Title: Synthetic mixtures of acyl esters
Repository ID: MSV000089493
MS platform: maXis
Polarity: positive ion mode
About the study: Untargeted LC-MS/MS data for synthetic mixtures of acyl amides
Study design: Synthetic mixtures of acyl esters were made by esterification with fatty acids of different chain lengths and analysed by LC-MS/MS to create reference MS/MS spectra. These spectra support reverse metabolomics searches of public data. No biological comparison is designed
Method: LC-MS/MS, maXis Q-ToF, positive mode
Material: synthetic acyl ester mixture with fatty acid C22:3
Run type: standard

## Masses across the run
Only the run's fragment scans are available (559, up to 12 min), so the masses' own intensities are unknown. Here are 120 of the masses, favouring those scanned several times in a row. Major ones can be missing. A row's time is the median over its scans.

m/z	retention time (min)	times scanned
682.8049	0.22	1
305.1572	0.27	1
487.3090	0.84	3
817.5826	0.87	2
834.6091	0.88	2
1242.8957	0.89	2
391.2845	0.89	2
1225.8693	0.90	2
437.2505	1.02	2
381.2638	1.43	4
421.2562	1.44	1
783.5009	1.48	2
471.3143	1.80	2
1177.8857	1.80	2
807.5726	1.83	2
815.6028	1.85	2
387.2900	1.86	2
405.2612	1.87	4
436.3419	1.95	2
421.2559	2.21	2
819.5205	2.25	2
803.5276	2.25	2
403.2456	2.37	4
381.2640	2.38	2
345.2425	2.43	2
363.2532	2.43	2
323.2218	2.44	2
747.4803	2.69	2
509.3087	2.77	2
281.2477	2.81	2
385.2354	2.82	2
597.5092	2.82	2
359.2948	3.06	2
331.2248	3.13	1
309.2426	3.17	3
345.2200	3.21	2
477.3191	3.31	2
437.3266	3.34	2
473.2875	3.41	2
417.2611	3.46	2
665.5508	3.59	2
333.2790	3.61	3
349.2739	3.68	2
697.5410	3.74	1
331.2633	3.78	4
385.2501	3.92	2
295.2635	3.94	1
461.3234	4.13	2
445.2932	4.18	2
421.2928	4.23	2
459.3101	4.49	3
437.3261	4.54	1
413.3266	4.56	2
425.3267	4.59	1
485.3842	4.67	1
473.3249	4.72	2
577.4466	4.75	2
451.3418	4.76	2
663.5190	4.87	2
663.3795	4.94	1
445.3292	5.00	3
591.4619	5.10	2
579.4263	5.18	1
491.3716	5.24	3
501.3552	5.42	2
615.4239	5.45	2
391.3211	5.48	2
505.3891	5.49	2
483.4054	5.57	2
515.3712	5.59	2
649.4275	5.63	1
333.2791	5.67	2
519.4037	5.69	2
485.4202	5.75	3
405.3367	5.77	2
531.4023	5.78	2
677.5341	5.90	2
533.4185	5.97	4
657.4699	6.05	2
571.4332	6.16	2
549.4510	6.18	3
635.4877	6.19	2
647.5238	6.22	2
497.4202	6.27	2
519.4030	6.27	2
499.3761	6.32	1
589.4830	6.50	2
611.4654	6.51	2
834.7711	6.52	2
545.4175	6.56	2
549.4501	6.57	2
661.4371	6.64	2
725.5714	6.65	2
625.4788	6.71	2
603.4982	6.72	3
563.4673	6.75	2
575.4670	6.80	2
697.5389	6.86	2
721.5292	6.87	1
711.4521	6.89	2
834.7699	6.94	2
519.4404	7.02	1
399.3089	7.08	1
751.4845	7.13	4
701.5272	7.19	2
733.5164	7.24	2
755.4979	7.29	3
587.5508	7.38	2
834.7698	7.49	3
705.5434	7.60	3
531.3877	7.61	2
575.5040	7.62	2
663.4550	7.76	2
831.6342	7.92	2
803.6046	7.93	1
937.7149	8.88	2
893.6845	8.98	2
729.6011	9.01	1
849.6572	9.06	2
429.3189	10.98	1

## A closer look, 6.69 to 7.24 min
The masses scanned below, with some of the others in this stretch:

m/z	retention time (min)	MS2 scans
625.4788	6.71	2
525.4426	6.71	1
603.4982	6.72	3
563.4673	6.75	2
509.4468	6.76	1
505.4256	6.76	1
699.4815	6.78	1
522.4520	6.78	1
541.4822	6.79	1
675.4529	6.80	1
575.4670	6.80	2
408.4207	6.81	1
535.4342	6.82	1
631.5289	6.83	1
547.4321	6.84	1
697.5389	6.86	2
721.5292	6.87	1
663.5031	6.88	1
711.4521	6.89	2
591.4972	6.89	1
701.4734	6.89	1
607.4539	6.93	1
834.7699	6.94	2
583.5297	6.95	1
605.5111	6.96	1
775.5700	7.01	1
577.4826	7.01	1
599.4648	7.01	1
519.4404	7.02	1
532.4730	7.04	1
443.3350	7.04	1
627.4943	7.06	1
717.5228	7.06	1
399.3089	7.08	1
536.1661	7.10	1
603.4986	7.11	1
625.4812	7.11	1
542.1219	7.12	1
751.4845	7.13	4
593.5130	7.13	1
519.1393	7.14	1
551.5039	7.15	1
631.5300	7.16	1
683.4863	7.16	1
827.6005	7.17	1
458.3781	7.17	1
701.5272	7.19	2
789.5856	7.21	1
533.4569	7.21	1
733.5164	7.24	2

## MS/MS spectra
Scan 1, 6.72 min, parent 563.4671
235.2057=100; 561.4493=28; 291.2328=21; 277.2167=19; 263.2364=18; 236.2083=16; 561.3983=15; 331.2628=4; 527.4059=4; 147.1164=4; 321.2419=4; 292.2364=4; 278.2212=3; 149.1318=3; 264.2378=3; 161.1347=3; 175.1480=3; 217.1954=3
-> Tentative composition C35H63O5+.
Peak assignments:
- 331.2628 = C22H35O2+
- 277.2167 = C18H29O2+
- 263.2364 = C18H31O+
- 235.2057 = C16H27O+

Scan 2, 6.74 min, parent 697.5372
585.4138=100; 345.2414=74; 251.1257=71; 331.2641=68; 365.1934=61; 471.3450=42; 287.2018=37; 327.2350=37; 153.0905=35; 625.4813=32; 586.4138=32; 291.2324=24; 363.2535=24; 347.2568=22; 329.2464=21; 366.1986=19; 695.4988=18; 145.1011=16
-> Not annotated.

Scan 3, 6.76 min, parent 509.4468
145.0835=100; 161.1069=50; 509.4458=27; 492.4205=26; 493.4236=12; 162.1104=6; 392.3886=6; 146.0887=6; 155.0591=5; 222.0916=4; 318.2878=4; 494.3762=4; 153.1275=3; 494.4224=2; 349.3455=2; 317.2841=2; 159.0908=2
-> Mass differences fit NH3 to 492.4205. By mass alone: 161.1069 C10H13N2+.

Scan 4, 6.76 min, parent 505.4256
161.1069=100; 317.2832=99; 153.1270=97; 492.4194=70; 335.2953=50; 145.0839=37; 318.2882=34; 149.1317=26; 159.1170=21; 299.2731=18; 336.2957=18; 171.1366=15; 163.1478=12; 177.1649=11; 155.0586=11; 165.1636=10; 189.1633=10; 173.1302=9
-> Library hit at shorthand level: FA 22:3 ester of 3-hydroxydecanoic acid | C32H56O4 | [M+H]+. Belongs to fatty acid ester.
Peak assignments:
- 317.2832 = C22H37O+
- 299.2731 = C22H35+
- 189.1633 = C14H21+
- 165.1636 = C12H21+
- 153.1270 = C10H17O+

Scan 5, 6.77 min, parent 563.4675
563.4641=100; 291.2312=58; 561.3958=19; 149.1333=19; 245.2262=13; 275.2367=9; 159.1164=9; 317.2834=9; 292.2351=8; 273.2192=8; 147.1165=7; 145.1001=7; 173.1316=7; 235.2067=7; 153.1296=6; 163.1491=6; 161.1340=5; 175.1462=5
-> Tentative composition C35H63O5+.
Peak assignments:
- 563.4641 = precursor
- 317.2834 = C22H37O+
- 291.2312 = C19H31O2+
- 275.2367 = C19H31O+
- 245.2262 = C18H29+
- 173.1316 = C13H17+

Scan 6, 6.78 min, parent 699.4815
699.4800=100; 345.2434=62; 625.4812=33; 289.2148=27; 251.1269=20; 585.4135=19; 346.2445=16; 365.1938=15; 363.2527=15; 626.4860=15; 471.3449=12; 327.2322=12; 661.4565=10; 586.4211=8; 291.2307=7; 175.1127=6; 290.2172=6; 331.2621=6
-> Tentative composition C40H68NaO8+.
Peak assignments:
- 699.4800 = precursor
- 365.1938 = C18H30NaO6+
- 363.2527 = C22H35O4+
- 331.2621 = C22H35O2+
- 327.2322 = C22H31O2+
- 291.2307 = C19H31O2+
- 251.1269 = C14H19O4+

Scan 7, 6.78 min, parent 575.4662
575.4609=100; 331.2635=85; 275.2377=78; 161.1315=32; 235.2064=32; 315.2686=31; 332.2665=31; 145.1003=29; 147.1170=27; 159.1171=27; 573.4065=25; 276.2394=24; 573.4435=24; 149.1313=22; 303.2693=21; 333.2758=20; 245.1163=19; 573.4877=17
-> No annotation.

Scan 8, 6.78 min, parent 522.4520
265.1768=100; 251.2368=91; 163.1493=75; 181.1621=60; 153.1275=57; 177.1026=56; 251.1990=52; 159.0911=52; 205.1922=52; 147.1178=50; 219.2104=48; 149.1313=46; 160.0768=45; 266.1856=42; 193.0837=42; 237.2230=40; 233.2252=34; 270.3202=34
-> Tentative composition C32H60NO4+.

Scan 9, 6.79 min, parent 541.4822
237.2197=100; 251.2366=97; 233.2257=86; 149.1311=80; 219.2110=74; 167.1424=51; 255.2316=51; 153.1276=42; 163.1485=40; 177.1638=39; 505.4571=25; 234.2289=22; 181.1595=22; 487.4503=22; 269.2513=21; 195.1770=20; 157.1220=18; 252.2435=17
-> Mass differences fit 3 H2O to 487.4503. By mass alone: 167.1424 C11H19O+, 157.1220 C9H17O2+, 153.1276 C10H17O+.

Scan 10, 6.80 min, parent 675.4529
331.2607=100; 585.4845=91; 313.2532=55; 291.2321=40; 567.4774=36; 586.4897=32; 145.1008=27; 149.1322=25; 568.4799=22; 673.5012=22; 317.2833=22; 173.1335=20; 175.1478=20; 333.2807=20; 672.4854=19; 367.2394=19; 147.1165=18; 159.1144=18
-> No annotation.

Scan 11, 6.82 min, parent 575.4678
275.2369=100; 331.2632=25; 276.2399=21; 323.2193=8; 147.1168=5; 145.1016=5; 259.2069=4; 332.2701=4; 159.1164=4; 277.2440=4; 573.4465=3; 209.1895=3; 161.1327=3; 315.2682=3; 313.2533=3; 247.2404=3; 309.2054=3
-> Tentative composition C36H63O5+.
Peak assignments:
- 331.2632 = C22H35O2+
- 275.2369 = C19H31O+

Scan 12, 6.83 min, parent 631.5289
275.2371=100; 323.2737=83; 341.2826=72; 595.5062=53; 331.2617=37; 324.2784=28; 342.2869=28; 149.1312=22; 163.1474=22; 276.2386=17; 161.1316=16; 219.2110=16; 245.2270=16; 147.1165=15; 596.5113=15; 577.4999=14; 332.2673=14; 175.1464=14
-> Tentative composition C40H71O5+.
Peak assignments:
- 595.5062 = C40H67O3+ loss of 2 H2O
- 341.2826 = C24H37O+
- 323.2737 = C24H35+
- 275.2371 = C19H31O+
- 245.2270 = C18H29+
- 219.2110 = C16H27+

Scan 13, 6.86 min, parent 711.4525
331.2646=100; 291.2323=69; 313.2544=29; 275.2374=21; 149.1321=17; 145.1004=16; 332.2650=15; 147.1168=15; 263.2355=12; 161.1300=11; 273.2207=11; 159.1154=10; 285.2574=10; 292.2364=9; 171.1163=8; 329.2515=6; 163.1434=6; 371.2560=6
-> By mass alone: 171.1163 C13H15+.

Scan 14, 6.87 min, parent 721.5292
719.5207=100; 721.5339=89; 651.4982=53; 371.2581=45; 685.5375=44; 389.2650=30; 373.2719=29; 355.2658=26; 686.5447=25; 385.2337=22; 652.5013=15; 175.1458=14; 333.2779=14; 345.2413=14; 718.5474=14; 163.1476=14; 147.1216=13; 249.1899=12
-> Unknown.

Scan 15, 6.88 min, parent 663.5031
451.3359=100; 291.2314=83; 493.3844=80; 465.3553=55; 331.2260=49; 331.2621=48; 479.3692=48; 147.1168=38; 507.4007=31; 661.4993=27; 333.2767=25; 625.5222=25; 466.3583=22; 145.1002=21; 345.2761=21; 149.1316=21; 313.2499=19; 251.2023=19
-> Not annotated.

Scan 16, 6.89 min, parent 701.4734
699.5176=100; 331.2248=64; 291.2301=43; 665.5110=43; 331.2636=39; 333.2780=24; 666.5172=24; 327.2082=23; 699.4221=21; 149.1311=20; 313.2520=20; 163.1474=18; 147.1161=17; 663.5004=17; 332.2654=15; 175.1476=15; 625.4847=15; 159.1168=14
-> Not annotated.

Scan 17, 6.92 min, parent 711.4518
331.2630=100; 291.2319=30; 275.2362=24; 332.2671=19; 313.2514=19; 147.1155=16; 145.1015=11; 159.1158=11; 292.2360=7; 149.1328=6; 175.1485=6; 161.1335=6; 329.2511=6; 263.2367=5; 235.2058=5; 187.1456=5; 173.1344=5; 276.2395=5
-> Not annotated.

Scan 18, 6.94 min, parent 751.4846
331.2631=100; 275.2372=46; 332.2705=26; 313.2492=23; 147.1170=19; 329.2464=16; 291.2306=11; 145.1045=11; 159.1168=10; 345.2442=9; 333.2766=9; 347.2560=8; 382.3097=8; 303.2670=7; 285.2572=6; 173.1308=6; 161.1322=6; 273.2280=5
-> Not annotated.

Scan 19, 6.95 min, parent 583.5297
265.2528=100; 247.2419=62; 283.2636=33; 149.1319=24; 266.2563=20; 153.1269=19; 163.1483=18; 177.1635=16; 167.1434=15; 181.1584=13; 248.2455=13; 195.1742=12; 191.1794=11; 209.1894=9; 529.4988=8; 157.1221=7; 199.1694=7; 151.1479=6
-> [M+H]+ of C36H70O5; a weak lead is 12-(12-hydroxyoctadecanoyloxy)octadecanoic acid, CCCCCCC(O)CCCCCCCCCCC(=O)OC(CCCCCC)CCCCCCCCCCC(=O)O or something close to it. Likely class: Fatty Acyls.
Peak assignments:
- 529.4988 = C36H65O2+ loss of 3 H2O
- 283.2636 = C18H35O2+
- 265.2528 = C18H33O+
- 247.2419 = C18H31+
- 209.1894 = C14H25O+
- 199.1694 = C12H23O2+
- 195.1742 = C13H23O+
- 191.1794 = C14H23+
- 181.1584 = C12H21O+
- 177.1635 = C13H21+
- 167.1434 = C11H19O+
- 157.1221 = C9H17O2+
- 153.1269 = C10H17O+
- 151.1479 = C11H19+
Structure candidates for C36H70O5 [M+H]+, most likely first:
- 12-(12-hydroxyoctadecanoyloxy)octadecanoic acid, CCCCCCC(O)CCCCCCCCCCC(=O)OC(CCCCCC)CCCCCCCCCCC(=O)O, p=23%
- 12-(7-hydroxyoctadecanoyloxy)octadecanoic acid, CCCCCCCCCCCC(O)CCCCCC(=O)OC(CCCCCC)CCCCCCCCCCC(=O)O, p=8%
- 2-(12-hydroxyoctadecanoyloxy)octadecanoic acid, CCCCCCCCCCCCCCCCC(OC(=O)CCCCCCCCCCC(O)CCCCCC)C(=O)O, p=8%
- 2-(18-hydroxyoctadecanoyloxy)octadecanoic acid, CCCCCCCCCCCCCCCCC(OC(=O)CCCCCCCCCCCCCCCCCO)C(=O)O, p=4%
- none of these, p=57%

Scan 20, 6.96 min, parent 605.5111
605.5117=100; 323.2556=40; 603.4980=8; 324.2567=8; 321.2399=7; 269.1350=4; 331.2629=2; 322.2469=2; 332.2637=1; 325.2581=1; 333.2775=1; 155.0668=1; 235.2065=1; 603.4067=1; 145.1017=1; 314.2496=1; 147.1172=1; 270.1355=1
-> Comes out with scan 19, and together they fit one molecule, C36H70O5, as [M+H]+ there and [M+Na]+ here. [M+Na]+ of C36H70O5; a weak lead is 12-(12-hydroxyoctadecanoyloxy)octadecanoic acid, CCCCCCC(O)CCCCCCCCCCC(=O)OC(CCCCCC)CCCCCCCCCCC(=O)O or something close to it. Likely class: Fatty Acyls. Another ion of the same compound would help confirm this.
Peak assignments:
- 605.5117 = precursor
- 331.2629 = C22H35O2+
- 323.2556 = C18H36NaO3+
- 321.2399 = C18H34NaO3+
- 269.1350 = C12H22NaO5+

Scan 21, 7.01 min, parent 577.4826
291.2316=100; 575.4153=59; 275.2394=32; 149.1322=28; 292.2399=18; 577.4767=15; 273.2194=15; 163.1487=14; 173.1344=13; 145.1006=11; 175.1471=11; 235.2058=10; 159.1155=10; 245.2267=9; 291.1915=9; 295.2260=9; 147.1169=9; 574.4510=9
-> Tentative composition C36H65O5+.
Peak assignments:
- 577.4767 = precursor
- 295.2260 = C18H31O3+
- 292.2399 = C19H32O2+•
- 291.2316 = C19H31O2+
- 245.2267 = C18H29+
- 235.2058 = C16H27O+
- 175.1471 = C13H19+

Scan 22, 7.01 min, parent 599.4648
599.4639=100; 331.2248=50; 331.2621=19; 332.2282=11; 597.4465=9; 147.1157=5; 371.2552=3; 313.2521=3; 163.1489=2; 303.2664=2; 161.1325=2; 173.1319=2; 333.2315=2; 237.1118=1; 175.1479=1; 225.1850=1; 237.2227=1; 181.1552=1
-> Tentative composition C36H64NaO5+. Another ion of the same compound would help confirm this.
Peak assignments:
- 599.4639 = precursor
- 371.2552 = C22H36NaO3+
- 331.2621 = C22H35O2+
- 331.2248 = C19H32NaO3+
- 313.2521 = C22H33O+
- 303.2664 = C19H36NaO+

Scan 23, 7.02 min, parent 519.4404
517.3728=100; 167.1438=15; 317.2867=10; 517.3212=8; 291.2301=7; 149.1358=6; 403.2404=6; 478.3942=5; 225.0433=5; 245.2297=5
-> Tentative composition C33H59O4+. Some main peaks are unassigned, so the spectrum may be mixed.

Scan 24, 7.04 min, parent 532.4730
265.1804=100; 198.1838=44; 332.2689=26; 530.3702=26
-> Tentative composition C34H62NO3+.
Peak assignments:
- 265.1804 = C16H25O3+

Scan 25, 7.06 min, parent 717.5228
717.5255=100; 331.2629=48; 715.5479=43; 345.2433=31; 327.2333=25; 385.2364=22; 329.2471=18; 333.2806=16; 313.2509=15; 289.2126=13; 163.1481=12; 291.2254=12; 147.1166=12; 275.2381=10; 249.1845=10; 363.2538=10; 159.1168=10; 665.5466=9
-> No confident match or formula.

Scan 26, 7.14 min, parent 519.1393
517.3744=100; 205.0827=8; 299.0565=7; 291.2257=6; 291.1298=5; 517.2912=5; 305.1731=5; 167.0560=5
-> Likely siloxane background ion. A better scan would help confirm this.

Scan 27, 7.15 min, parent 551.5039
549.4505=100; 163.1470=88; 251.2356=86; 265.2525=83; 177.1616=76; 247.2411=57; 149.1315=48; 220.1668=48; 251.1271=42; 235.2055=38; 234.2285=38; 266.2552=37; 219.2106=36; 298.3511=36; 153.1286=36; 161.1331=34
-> Tentative composition C35H67O4+.

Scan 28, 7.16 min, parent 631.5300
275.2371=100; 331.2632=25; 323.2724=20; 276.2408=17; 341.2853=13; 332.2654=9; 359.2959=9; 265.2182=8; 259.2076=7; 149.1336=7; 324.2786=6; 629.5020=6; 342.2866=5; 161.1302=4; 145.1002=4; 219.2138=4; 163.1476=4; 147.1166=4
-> Tentative composition C40H71O5+.
Peak assignments:
- 331.2632 = C22H35O2+
- 323.2724 = C24H35+
- 275.2371 = C19H31O+

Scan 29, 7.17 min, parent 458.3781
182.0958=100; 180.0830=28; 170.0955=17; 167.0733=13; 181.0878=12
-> Formula candidates: C33H48N+ 0.21.

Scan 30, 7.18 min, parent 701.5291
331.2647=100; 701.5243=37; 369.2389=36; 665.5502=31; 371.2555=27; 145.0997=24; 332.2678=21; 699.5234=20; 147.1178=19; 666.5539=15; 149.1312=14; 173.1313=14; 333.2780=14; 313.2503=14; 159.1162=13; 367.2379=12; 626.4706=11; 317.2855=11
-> Mass differences fit HCl to 665.5502.

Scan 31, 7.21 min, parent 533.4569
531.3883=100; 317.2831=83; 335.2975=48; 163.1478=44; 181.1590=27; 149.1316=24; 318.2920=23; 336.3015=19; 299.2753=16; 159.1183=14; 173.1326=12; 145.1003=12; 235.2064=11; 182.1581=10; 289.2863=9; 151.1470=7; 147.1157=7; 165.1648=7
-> Composition C34H61O4+; not identified further. Likely class: Fatty Acyls.
Peak assignments:
- 318.2920 = C22H38O+•
- 317.2831 = C22H37O+
- 181.1590 = C12H21O+
- 173.1326 = C13H17+
- 151.1470 = C11H19+

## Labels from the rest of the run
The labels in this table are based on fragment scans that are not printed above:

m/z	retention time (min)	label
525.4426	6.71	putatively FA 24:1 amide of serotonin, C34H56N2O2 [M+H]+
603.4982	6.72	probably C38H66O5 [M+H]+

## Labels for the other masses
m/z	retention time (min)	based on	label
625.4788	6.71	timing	probably [M+Na]+ of the molecule that gives 603.4982 (C38H66O5)
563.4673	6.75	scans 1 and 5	tentatively C35H63O5+
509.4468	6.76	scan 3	unknown
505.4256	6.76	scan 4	putatively FA 22:3 ester of 3-hydroxydecanoic acid, C32H56O4 [M+H]+
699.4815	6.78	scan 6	tentatively C40H68NaO8+
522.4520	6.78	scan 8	tentatively C32H60NO4+
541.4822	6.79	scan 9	unknown
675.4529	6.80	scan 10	unknown
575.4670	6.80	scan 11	tentatively C36H63O5+
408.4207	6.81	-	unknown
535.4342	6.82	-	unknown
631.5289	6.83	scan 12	tentatively C40H71O5+
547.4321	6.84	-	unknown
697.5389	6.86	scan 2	unknown
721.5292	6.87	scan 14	unknown
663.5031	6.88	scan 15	unknown
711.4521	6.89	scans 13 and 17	unknown
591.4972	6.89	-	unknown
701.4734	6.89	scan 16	unknown
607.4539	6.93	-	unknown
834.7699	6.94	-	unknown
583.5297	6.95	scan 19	tentatively 12-(12-hydroxyoctadecanoyloxy)octadecanoic acid or an isomer, C36H70O5 [M+H]+, usually a lab contaminant
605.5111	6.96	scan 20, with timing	probably [M+Na]+ of the molecule that gives 583.5297 (C36H70O5), usually a lab contaminant
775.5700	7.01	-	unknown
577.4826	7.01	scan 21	tentatively C36H65O5+
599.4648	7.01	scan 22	tentatively C36H64NaO5+
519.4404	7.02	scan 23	tentatively C33H59O4+ (the spectrum may be mixed)
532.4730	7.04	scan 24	tentatively C34H62NO3+
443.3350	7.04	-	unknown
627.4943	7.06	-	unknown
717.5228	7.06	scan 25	unknown
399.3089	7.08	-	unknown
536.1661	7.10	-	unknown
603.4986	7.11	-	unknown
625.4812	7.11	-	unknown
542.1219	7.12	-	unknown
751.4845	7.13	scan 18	unknown
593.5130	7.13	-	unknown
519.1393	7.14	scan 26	probably a siloxane background ion
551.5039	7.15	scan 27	tentatively C35H67O4+
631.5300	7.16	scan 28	tentatively C40H71O5+
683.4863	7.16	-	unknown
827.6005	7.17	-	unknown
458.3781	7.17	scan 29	unknown
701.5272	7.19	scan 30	unknown
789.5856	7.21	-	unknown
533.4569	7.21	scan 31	C34H61O4+
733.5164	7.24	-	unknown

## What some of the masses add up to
- At 6.72 min, 2 masses probably come from one molecule, C38H66O5: 603.4982 [M+H]+ and 625.4788 [M+Na]+.
- At 6.95 min, 2 masses probably come from one molecule, tentatively 12-(12-hydroxyoctadecanoyloxy)octadecanoic acid or an isomer (C36H70O5), usually a lab contaminant: 583.5297 [M+H]+ and 605.5111 [M+Na]+.